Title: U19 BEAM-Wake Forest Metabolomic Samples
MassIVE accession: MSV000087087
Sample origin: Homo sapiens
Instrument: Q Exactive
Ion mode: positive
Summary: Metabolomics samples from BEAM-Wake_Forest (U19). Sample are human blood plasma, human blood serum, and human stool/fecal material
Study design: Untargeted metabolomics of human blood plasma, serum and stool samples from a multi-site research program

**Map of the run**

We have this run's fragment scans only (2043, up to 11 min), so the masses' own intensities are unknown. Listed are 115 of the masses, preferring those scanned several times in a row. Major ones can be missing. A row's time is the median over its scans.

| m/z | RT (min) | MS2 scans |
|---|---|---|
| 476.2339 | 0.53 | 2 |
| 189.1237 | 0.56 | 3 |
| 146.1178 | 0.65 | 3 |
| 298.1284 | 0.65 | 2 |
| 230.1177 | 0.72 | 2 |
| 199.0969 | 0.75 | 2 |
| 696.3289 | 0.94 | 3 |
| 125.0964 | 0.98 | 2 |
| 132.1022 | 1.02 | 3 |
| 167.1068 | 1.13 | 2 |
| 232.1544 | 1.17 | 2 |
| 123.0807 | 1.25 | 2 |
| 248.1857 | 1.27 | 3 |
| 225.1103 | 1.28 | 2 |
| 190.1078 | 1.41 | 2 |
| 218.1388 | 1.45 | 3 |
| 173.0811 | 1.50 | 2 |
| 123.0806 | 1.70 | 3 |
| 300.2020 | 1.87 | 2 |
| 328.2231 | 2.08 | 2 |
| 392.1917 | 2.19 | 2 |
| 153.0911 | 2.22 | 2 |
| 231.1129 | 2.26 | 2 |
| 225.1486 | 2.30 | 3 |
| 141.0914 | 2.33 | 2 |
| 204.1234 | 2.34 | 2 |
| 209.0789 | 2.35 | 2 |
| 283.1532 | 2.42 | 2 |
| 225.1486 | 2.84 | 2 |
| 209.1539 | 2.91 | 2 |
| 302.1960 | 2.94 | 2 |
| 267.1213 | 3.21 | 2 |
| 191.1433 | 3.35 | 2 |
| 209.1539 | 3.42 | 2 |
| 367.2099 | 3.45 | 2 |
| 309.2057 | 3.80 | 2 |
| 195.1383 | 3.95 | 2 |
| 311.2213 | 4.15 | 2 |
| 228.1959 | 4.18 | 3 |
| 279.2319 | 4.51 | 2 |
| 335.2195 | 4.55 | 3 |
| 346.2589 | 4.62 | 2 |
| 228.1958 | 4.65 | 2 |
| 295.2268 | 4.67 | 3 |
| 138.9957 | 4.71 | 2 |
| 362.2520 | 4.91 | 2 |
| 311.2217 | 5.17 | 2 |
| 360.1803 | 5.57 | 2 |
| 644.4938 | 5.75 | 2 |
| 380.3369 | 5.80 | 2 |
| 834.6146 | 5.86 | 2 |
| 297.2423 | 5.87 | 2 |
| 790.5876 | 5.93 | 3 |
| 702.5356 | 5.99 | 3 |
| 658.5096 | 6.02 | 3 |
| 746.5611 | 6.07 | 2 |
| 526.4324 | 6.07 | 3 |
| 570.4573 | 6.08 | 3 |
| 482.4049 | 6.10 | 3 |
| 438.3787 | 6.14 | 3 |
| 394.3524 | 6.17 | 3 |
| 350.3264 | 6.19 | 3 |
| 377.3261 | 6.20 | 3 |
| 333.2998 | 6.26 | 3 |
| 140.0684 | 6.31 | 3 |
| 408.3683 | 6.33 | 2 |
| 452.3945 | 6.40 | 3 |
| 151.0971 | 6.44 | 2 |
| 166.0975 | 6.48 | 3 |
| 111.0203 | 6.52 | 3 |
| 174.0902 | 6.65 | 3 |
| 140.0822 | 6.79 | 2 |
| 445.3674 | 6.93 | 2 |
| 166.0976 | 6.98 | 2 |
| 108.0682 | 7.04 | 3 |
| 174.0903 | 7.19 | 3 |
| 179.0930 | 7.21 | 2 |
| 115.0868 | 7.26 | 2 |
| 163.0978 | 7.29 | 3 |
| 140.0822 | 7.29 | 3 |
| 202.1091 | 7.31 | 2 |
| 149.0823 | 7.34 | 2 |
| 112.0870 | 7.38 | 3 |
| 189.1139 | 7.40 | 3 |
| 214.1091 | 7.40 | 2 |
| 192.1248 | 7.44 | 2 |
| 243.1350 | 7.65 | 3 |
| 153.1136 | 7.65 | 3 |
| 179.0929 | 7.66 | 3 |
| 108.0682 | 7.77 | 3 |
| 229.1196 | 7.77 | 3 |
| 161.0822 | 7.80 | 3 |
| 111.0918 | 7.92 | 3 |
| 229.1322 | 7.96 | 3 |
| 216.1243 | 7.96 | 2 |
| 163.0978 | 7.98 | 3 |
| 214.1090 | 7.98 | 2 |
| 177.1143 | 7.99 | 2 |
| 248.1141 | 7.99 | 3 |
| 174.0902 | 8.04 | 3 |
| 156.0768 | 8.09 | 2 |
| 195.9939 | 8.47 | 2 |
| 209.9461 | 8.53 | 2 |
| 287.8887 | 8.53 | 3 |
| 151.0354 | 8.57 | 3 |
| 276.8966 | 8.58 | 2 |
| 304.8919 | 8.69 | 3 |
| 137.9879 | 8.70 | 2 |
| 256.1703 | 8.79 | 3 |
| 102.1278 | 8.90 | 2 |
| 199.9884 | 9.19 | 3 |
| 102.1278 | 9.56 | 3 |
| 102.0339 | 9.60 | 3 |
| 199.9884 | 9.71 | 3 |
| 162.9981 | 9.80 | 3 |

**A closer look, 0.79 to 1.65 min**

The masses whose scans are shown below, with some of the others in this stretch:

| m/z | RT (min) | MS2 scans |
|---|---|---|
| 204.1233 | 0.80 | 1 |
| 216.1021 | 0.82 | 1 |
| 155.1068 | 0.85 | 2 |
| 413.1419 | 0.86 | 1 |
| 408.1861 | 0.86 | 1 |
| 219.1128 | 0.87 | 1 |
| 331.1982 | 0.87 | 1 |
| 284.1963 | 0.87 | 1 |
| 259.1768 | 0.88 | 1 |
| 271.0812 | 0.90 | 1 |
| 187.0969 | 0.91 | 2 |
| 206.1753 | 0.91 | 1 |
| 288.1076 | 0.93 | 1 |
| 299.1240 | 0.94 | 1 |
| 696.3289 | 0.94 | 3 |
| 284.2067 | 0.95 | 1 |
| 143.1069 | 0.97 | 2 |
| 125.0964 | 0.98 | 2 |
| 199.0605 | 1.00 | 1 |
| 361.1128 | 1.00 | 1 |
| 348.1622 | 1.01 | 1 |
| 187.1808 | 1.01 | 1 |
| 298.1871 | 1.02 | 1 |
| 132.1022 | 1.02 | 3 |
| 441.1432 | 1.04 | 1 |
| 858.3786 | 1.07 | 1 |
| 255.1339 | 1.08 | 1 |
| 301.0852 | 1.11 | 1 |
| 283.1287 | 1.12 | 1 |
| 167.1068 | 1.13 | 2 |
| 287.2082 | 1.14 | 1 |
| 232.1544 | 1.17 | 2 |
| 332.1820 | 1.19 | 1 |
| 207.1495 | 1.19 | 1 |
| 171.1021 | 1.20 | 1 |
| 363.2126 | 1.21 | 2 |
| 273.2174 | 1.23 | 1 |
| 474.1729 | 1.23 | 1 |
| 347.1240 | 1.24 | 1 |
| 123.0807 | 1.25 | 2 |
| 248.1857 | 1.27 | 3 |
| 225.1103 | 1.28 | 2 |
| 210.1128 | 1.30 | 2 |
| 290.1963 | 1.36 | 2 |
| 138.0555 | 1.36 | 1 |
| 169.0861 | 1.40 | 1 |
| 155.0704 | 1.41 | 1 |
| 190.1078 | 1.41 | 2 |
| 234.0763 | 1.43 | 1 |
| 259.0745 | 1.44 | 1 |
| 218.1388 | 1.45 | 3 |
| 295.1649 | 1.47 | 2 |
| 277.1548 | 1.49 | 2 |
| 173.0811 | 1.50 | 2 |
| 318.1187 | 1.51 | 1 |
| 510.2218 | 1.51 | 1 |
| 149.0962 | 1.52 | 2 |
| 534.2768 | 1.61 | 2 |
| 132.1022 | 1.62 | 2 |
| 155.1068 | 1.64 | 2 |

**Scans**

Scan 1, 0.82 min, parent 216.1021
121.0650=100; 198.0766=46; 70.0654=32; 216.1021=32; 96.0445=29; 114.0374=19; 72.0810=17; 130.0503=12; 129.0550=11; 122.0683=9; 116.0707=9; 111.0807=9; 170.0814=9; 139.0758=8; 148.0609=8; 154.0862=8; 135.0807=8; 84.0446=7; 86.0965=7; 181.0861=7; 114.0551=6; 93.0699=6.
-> Composition C13H14NO2+; not identified further.
Annotated peaks:
70.0654 C4H8N+
84.0446 C4H6NO+
93.0699 C7H9+
96.0445 C5H6NO+
111.0807 C7H11O+
114.0551 C5H8NO2+
116.0707 C5H10NO2+
121.0650 C8H9O+
135.0807 C9H11O+
139.0758 C8H11O2+
216.1021 C13H14NO2+ (precursor)

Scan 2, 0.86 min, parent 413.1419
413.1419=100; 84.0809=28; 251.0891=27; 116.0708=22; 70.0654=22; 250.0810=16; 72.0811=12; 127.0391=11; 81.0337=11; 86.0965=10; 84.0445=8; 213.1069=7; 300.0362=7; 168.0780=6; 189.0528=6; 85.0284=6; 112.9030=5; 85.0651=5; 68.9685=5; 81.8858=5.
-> Precursor loses C6H10O5 to 251.0891. Low-mass fragments fit 127.0391 C6H7O3+, 116.0708 C5H10NO2+, 86.0965 C5H12N+, 85.0651 C5H9O+, 85.0284 C4H5O2+, 84.0809 C5H10N+, 84.0445 C4H6NO+, 81.0337 C5H5O+, 72.0811 C4H10N+, 70.0654 C4H8N+. Often a marker: 86.0965 (leucine or isoleucine immonium), 84.0809 (lysine or pipecolate immonium), 84.0445 (glutamate or glutamine fragment); isomers are possible. Formula: undetermined. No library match.

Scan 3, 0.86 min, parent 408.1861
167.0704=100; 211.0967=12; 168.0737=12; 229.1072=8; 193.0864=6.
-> [M+NH4]+ of C17H26O10; a weak lead is COc1cc(CC(O)CO)cc(OC)c1OC1OC(CO)C(O)C(O)C1O or something close to it.
Annotated peaks:
167.0704 C9H11O3+
193.0864 C11H13O3+
211.0967 C11H15O4+
229.1072 C11H17O5+

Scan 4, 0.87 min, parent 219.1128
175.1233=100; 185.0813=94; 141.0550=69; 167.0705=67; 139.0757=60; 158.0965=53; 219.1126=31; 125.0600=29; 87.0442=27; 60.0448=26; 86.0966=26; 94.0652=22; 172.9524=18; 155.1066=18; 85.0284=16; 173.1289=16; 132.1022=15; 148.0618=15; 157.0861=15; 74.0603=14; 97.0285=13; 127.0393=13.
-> Ion C12H15N2O2+, likely [M+H]+ of C12H14N2O2; structure open.

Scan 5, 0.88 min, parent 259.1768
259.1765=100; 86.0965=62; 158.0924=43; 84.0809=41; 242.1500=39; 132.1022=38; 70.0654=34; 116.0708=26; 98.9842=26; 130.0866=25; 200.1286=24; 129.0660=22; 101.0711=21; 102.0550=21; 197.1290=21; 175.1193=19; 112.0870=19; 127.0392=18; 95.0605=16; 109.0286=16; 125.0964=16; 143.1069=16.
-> Ion C11H23N4O3+, likely [M+H]+ of C11H22N4O3; structure open. Likely class: Carboxylic acids and derivatives.
Annotated peaks:
70.0654 C4H8N+
84.0809 C5H10N+
86.0965 C5H12N+
95.0605 C5H7N2+
101.0711 C4H9N2O+
102.0550 C4H8NO2+
109.0286 C6H5O2+
112.0870 C5H10N3+
116.0708 C5H10NO2+
125.0964 C8H13O+
127.0392 C6H7O3+
129.0660 C5H9N2O2+
130.0866 C6H12NO2+
132.1022 C6H14NO2+
143.1069 C8H15O2+
158.0924 C6H12N3O2+
175.1193 C6H15N4O2+
197.1290 C10H17N2O2+
200.1286 C10H18NO3+
242.1500 C11H20N3O3+
259.1765 C11H23N4O3+ (precursor)

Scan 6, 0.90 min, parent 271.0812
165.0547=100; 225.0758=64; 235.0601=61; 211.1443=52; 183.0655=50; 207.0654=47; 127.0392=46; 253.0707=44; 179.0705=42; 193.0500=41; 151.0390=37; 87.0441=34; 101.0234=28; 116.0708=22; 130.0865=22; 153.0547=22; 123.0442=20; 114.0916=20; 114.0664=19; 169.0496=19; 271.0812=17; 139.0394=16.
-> The ion is best explained as C12H15O7+.
Annotated peaks:
87.0441 C4H7O2+
101.0234 C4H5O3+
123.0442 C7H7O2+
127.0392 C6H7O3+
139.0394 C7H7O3+
151.0390 C8H7O3+
153.0547 C8H9O3+
165.0547 C9H9O3+
169.0496 C8H9O4+
179.0705 C10H11O3+
183.0655 C9H11O4+
193.0500 C10H9O4+
207.0654 C11H11O4+
225.0758 C11H13O5+
235.0601 C12H11O5+
253.0707 C12H13O6+
271.0812 C12H15O7+ (precursor)

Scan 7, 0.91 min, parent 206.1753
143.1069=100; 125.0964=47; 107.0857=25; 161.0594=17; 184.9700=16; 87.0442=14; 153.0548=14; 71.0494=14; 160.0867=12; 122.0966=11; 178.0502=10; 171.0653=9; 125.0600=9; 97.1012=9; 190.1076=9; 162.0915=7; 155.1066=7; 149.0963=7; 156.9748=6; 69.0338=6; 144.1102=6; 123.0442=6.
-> Ion C10H24NO3+, likely [M+NH4]+ of C10H20O3; structure open.
Annotated peaks:
69.0338 C4H5O+
71.0494 C4H7O+
87.0442 C4H7O2+
97.1012 C7H13+
107.0857 C8H11+
125.0964 C8H13O+
143.1069 C8H15O2+

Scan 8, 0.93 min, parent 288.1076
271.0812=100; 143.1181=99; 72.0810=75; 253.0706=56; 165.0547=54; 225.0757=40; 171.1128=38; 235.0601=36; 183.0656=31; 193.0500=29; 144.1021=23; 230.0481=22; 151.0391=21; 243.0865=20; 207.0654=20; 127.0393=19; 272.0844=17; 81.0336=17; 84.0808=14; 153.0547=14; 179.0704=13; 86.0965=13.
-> Composition C12H18NO7+; not identified further.
Annotated peaks:
81.0336 C5H5O+
127.0393 C6H7O3+
151.0391 C8H7O3+
153.0547 C8H9O3+
165.0547 C9H9O3+
179.0704 C10H11O3+
183.0656 C9H11O4+
193.0500 C10H9O4+
207.0654 C11H11O4+
225.0757 C11H13O5+
235.0601 C12H11O5+
243.0865 C11H15O6+
253.0706 C12H13O6+
271.0812 C12H15O7+

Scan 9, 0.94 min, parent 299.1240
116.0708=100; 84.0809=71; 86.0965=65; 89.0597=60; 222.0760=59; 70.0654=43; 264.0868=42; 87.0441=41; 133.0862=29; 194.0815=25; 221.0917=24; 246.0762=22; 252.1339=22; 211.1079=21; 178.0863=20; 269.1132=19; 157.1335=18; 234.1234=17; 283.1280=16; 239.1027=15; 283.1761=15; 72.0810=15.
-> Ion C13H19N2O6+, likely [M+NH4]+ of C13H15NO6; structure open.
Annotated peaks:
70.0654 C4H8N+
72.0810 C4H10N+
84.0809 C5H10N+
86.0965 C5H12N+
87.0441 C4H7O2+
89.0597 C4H9O2+
116.0708 C5H10NO2+
133.0862 C6H13O3+
178.0863 C10H12NO2+
194.0815 C10H12NO3+
211.1079 C10H15N2O3+
221.0917 C11H13N2O3+
222.0760 C11H12NO4+
239.1027 C11H15N2O4+
246.0762 C13H12NO4+
264.0868 C13H14NO5+
269.1132 C12H17N2O5+

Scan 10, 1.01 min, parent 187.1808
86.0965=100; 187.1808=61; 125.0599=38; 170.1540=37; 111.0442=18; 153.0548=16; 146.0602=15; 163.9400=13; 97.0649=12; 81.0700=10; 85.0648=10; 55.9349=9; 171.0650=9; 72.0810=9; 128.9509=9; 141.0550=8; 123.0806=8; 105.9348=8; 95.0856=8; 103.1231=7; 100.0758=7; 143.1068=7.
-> Ion C10H23N2O+, likely [M+H]+ of C10H22N2O; structure open. Likely class: Carboximidic acids and derivatives.
Annotated peaks:
72.0810 C4H10N+
81.0700 C6H9+
85.0648 C5H9O+
86.0965 C5H12N+
95.0856 C7H11+
97.0649 C6H9O+
100.0758 C5H10NO+
103.1231 C5H15N2+
170.1540 C10H20NO+
187.1808 C10H23N2O+ (precursor)

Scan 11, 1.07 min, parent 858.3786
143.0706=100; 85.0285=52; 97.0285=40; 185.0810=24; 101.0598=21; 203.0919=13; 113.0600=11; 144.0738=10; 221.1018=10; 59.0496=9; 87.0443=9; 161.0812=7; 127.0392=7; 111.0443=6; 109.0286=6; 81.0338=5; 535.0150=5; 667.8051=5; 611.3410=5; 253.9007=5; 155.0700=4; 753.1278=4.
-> Ion formula probably C33H64NO24+.
Annotated peaks:
59.0496 C3H7O+
81.0338 C5H5O+
85.0285 C4H5O2+
87.0443 C4H7O2+
97.0285 C5H5O2+
101.0598 C5H9O2+
109.0286 C6H5O2+
111.0443 C6H7O2+
113.0600 C6H9O2+
127.0392 C6H7O3+
143.0706 C7H11O3+
155.0700 C8H11O3+
161.0812 C7H13O4+
185.0810 C9H13O4+
203.0919 C9H15O5+
221.1018 C9H17O6+

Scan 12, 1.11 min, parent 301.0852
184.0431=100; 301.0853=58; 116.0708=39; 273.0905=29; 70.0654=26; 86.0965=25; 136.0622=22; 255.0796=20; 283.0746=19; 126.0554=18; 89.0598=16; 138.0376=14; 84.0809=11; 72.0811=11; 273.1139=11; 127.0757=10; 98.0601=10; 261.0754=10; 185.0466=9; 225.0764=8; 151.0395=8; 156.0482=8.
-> Ion C12H17N2O5S+, likely [M+H]+ of C12H16N2O5S; structure open.
Annotated peaks:
70.0654 C4H8N+
72.0811 C4H10N+
84.0809 C5H10N+
86.0965 C5H12N+
89.0598 C4H9O2+
98.0601 C5H8NO+
116.0708 C5H10NO2+
126.0554 C6H8NO2+
127.0757 C7H11O2+
138.0376 C7H8NS+
151.0395 C8H7O3+
156.0482 C7H10NOS+
184.0431 C8H10NO2S+
225.0764 C11H13O5+
255.0796 C11H15N2O3S+
273.0905 C11H17N2O4S+
283.0746 C12H15N2O4S+
301.0853 C12H17N2O5S+ (precursor)

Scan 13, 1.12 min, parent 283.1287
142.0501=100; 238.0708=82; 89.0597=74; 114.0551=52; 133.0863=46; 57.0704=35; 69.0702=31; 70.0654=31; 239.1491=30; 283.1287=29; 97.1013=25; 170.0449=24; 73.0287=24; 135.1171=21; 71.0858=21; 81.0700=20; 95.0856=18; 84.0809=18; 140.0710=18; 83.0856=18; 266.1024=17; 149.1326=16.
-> Ion C13H19N2O5+, likely [M+NH4]+ of C13H15NO5; structure open. Likely class: Carboxylic acids and derivatives.
Annotated peaks:
57.0704 C4H9+
69.0702 C5H9+
70.0654 C4H8N+
71.0858 C5H11+
73.0287 C3H5O2+
81.0700 C6H9+
83.0856 C6H11+
84.0809 C5H10N+
89.0597 C4H9O2+
95.0856 C7H11+
97.1013 C7H13+
114.0551 C5H8NO2+
133.0863 C6H13O3+
135.1171 C10H15+
140.0710 C7H10NO2+
142.0501 C6H8NO3+
149.1326 C11H17+
170.0449 C7H8NO4+
238.0708 C11H12NO5+
266.1024 C13H16NO5+
283.1287 C13H19N2O5+ (precursor)

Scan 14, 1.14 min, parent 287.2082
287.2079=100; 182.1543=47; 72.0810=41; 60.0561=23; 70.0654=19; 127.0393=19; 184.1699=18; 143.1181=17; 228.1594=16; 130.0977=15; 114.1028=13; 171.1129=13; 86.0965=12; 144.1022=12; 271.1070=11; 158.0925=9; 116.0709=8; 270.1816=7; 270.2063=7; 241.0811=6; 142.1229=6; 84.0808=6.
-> Ion formula probably C13H27N4O3+.
Annotated peaks:
70.0654 C4H8N+
72.0810 C4H10N+
84.0808 C5H10N+
86.0965 C5H12N+
114.1028 C5H12N3+
116.0709 C5H10NO2+
127.0393 C6H7O3+
130.0977 C5H12N3O+
142.1229 C8H16NO+
143.1181 C7H15N2O+
144.1022 C7H14NO2+
158.0925 C6H12N3O2+
171.1129 C8H15N2O2+
182.1543 C11H20NO+
184.1699 C11H22NO+
228.1594 C12H22NO3+
270.1816 C13H24N3O3+
287.2079 C13H27N4O3+ (precursor)

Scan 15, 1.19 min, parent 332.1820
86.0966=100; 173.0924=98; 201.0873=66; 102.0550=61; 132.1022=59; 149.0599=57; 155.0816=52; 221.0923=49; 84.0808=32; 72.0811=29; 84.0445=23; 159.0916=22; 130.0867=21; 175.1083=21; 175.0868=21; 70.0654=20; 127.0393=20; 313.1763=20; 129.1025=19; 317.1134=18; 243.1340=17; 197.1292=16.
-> Ion C14H26N3O6+, likely [M+H]+ of C14H25N3O6; structure open.
Annotated peaks:
70.0654 C4H8N+
72.0811 C4H10N+
84.0445 C4H6NO+
84.0808 C5H10N+
86.0966 C5H12N+
102.0550 C4H8NO2+
127.0393 C6H7O3+
129.1025 C6H13N2O+
130.0867 C6H12NO2+
132.1022 C6H14NO2+
149.0599 C9H9O2+
155.0816 C7H11N2O2+
159.0916 C10H11N2+
173.0924 C7H13N2O3+
175.0868 C10H11N2O+
175.1083 C7H15N2O3+
197.1292 C10H17N2O2+
201.0873 C8H13N2O4+
221.0923 C11H13N2O3+
243.1340 C11H19N2O4+

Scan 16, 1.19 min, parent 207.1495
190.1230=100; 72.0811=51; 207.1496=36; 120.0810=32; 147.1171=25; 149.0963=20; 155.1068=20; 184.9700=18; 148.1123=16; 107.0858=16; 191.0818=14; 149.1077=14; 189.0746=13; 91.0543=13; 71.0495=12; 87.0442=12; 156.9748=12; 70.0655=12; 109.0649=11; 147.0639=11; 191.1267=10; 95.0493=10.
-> Ion C12H19N2O+, likely [M+H]+ of C12H18N2O; structure open. A better scan would help confirm this.
Annotated peaks:
70.0655 C4H8N+
71.0495 C4H7O+
72.0811 C4H10N+
91.0543 C7H7+
95.0493 C6H7O+
107.0858 C8H11+
109.0649 C7H9O+
120.0810 C8H10N+
147.1171 C11H15+
148.1123 C10H14N+
149.0963 C10H13O+
149.1077 C9H13N2+
190.1230 C12H16NO+
207.1496 C12H19N2O+ (precursor)
Structure candidates for C12H18N2O [M+H]+, most likely first:
N-(4-aminobutyl)-2-phenylacetamide, NCCCCNC(=O)Cc1ccccc1 (in silico): 0.20
something else: 0.80

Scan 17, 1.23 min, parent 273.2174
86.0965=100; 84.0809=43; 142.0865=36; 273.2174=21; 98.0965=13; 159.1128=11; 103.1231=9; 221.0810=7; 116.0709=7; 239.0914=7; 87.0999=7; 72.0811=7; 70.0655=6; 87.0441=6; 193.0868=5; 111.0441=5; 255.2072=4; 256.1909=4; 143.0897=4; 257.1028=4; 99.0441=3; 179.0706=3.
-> Ion C14H29N2O3+, likely [M+H]+ of C14H28N2O3; structure open.
Annotated peaks:
70.0655 C4H8N+
72.0811 C4H10N+
84.0809 C5H10N+
86.0965 C5H12N+
87.0441 C4H7O2+
98.0965 C6H12N+
103.1231 C5H15N2+
111.0441 C6H7O2+
116.0709 C5H10NO2+
142.0865 C7H12NO2+
159.1128 C7H15N2O2+
255.2072 C14H27N2O2+
273.2174 C14H29N2O3+ (precursor)

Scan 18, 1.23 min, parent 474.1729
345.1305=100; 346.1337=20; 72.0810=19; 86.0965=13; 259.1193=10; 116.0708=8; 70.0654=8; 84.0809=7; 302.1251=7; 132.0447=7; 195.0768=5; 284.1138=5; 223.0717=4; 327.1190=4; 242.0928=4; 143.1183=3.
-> Tentatively Folinic acid, Nc1nc(=O)c2c([nH]1)NCC(CNc1ccc(C(=O)NC(CCC(=O)O)C(=O)O)cc1)N2C=O (C20H23N7O7, [M+H]+).
Annotated peaks:
70.0654 C4H8N+
72.0810 C4H10N+
84.0809 C5H10N+
86.0965 C5H12N+
116.0708 C5H10NO2+
132.0447 C8H6NO+
195.0768 C9H11N2O3+
223.0717 C10H11N2O4+
259.1193 C13H15N4O2+
302.1251 C14H16N5O3+
345.1305 C15H17N6O4+
Structure candidates for C20H23N7O7 [M+H]+, most likely first:
Folinic acid, Nc1nc(=O)c2c([nH]1)NCC(CNc1ccc(C(=O)NC(CCC(=O)O)C(=O)O)cc1)N2C=O: 0.57
CN1C(=O)c2nc(N)nc(=O)n2CC1CNc1ccc(C(=O)NC(CCC(=O)O)C(=O)O)cc1: 0.09
Nc1nc(O)c2c(n1)NC(CNc1ccc(C(=O)NC(CCC(=O)O)C(=O)O)cc1)CN2C=O: 0.08
10-Formyltetrahydrofolate, Nc1nc2c(c(=O)[nH]1)NC(CN(C=O)c1ccc(C(=O)NC(CCC(=O)O)C(=O)O)cc1)CN2: 0.07
something else: 0.19

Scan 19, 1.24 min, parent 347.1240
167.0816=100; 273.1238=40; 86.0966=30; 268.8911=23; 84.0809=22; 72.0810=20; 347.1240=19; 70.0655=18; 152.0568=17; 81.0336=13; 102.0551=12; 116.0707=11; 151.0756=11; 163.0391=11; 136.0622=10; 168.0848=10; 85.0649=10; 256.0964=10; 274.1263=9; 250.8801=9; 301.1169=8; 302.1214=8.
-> Ion C17H19N2O6+, likely [M+H]+ of C17H18N2O6; structure open.
Annotated peaks:
70.0655 C4H8N+
72.0810 C4H10N+
81.0336 C5H5O+
84.0809 C5H10N+
85.0649 C5H9O+
86.0966 C5H12N+
102.0551 C4H8NO2+
116.0707 C5H10NO2+
151.0756 C9H11O2+
163.0391 C9H7O3+
167.0816 C8H11N2O2+
256.0964 C15H14NO3+
273.1238 C15H17N2O3+
347.1240 C17H19N2O6+ (precursor)

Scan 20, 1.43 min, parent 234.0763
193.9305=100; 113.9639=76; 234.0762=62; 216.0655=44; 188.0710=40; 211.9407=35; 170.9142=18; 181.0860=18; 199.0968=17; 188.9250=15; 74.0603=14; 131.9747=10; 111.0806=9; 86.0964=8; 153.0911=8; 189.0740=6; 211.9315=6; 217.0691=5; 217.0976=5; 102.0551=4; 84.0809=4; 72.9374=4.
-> Precursor loses H2O to 216.0655, CH2O2 to 188.0710. Formula: undetermined. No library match.

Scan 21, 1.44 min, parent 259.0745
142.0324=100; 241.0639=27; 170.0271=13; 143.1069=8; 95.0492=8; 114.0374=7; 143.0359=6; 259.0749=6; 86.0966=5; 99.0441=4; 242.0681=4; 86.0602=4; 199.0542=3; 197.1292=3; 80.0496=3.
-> Ion C10H15N2O4S+, likely [M+H]+ of C10H14N2O4S; structure open.
Annotated peaks:
86.0966 C5H12N+
95.0492 C6H7O+
99.0441 C5H7O2+
114.0374 C5H8NS+
142.0324 C6H8NOS+
143.1069 C8H15O2+
170.0271 C7H8NO2S+
241.0639 C10H13N2O3S+
259.0749 C10H15N2O4S+ (precursor)

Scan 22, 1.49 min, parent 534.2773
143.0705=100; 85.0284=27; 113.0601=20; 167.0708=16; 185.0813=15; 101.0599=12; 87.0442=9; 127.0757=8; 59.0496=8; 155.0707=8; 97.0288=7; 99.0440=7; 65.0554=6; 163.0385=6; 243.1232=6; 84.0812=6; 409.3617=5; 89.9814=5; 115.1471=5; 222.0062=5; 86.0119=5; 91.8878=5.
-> Ion formula probably C21H44NO14+.
Annotated peaks:
59.0496 C3H7O+
85.0284 C4H5O2+
87.0442 C4H7O2+
97.0288 C5H5O2+
99.0440 C5H7O2+
101.0599 C5H9O2+
113.0601 C6H9O2+
127.0757 C7H11O2+
143.0705 C7H11O3+
155.0707 C8H11O3+
163.0385 C9H7O3+
167.0708 C9H11O3+
185.0813 C9H13O4+
243.1232 C12H19O5+

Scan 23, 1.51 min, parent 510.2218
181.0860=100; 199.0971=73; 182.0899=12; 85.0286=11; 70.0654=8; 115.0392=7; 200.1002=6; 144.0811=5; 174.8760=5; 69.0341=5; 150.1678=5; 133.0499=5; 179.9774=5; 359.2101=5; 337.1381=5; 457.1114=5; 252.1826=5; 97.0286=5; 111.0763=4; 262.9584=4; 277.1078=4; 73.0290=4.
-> Low-mass fragments fit 144.0811 C10H10N+, 115.0392 C5H7O3+, 85.0286 C4H5O2+, 70.0654 C4H8N+. Formula: undetermined. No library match.

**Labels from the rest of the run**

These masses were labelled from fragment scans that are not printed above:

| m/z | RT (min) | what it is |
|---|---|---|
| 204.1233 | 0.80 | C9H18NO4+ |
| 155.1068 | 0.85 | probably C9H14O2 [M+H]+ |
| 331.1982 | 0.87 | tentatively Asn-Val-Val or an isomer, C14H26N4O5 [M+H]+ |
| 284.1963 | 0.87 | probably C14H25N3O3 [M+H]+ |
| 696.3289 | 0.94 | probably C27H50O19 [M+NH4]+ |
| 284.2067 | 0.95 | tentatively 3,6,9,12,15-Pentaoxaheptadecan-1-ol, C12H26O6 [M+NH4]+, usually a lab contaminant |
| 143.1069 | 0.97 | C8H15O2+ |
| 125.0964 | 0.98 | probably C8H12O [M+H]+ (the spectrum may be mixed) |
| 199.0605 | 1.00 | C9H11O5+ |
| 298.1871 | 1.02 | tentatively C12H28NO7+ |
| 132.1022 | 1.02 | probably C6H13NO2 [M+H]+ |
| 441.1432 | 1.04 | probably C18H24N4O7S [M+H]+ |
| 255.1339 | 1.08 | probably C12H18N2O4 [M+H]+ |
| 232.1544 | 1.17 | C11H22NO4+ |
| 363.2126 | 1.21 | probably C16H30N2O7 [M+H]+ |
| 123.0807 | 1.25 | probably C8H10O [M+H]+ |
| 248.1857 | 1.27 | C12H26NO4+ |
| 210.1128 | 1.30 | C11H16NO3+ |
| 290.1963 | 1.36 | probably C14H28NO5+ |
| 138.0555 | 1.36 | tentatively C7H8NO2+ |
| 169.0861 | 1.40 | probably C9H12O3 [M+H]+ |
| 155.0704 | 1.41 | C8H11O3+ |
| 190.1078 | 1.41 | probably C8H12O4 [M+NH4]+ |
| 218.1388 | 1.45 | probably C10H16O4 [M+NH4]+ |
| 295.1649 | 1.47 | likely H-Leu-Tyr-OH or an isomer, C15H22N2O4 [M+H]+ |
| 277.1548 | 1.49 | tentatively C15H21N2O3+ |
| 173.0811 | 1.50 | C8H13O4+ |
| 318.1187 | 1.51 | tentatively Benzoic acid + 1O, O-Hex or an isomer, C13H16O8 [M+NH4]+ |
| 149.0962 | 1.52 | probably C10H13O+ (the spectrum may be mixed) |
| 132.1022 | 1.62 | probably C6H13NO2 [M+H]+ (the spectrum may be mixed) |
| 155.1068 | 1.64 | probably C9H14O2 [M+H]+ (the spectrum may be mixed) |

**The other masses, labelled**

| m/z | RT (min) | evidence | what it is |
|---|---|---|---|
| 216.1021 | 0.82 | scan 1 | C13H14NO2+ |
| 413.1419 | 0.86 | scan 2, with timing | probably [M+Na]+ of the molecule that gives 408.1861 (tentatively COc1cc(CC(O)CO)cc(OC)c1OC1OC(CO)C(O)C(O)C1O or an isomer) |
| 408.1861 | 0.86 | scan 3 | tentatively COc1cc(CC(O)CO)cc(OC)c1OC1OC(CO)C(O)C(O)C1O or an isomer, C17H26O10 [M+NH4]+ |
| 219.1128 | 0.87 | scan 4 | probably C12H14N2O2 [M+H]+ |
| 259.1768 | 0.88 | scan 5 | probably C11H22N4O3 [M+H]+ |
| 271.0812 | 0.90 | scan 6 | C12H15O7+ |
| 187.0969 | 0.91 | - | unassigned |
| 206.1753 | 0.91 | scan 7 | probably C10H20O3 [M+NH4]+ |
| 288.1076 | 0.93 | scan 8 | C12H18NO7+ |
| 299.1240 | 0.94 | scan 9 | probably C13H15NO6 [M+NH4]+ |
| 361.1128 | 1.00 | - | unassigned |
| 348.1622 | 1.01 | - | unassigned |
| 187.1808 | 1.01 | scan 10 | probably C10H22N2O [M+H]+ |
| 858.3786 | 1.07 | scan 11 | tentatively C33H64NO24+ |
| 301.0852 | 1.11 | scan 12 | probably C12H16N2O5S [M+H]+ |
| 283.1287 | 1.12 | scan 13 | probably C13H15NO5 [M+NH4]+ |
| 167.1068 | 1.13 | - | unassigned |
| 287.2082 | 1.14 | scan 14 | tentatively C13H27N4O3+ |
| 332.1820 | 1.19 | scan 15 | probably C14H25N3O6 [M+H]+ |
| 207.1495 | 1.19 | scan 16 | probably C12H18N2O [M+H]+ |
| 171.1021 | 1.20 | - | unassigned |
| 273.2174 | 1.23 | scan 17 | probably C14H28N2O3 [M+H]+ |
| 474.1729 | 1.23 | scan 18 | tentatively Folinic acid, C20H23N7O7 [M+H]+ |
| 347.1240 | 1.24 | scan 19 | probably C17H18N2O6 [M+H]+ |
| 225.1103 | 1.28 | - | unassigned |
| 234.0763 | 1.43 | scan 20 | unassigned |
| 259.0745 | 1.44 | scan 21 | probably C10H14N2O4S [M+H]+ |
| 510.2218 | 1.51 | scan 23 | unassigned |
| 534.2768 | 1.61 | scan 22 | tentatively C21H44NO14+ |

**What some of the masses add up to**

- At 0.86 min, 2 masses probably come from one molecule, tentatively COc1cc(CC(O)CO)cc(OC)c1OC1OC(CO)C(O)C(O)C1O or an isomer (C17H26O10): 408.1861 [M+NH4]+ and 413.1419 [M+Na]+.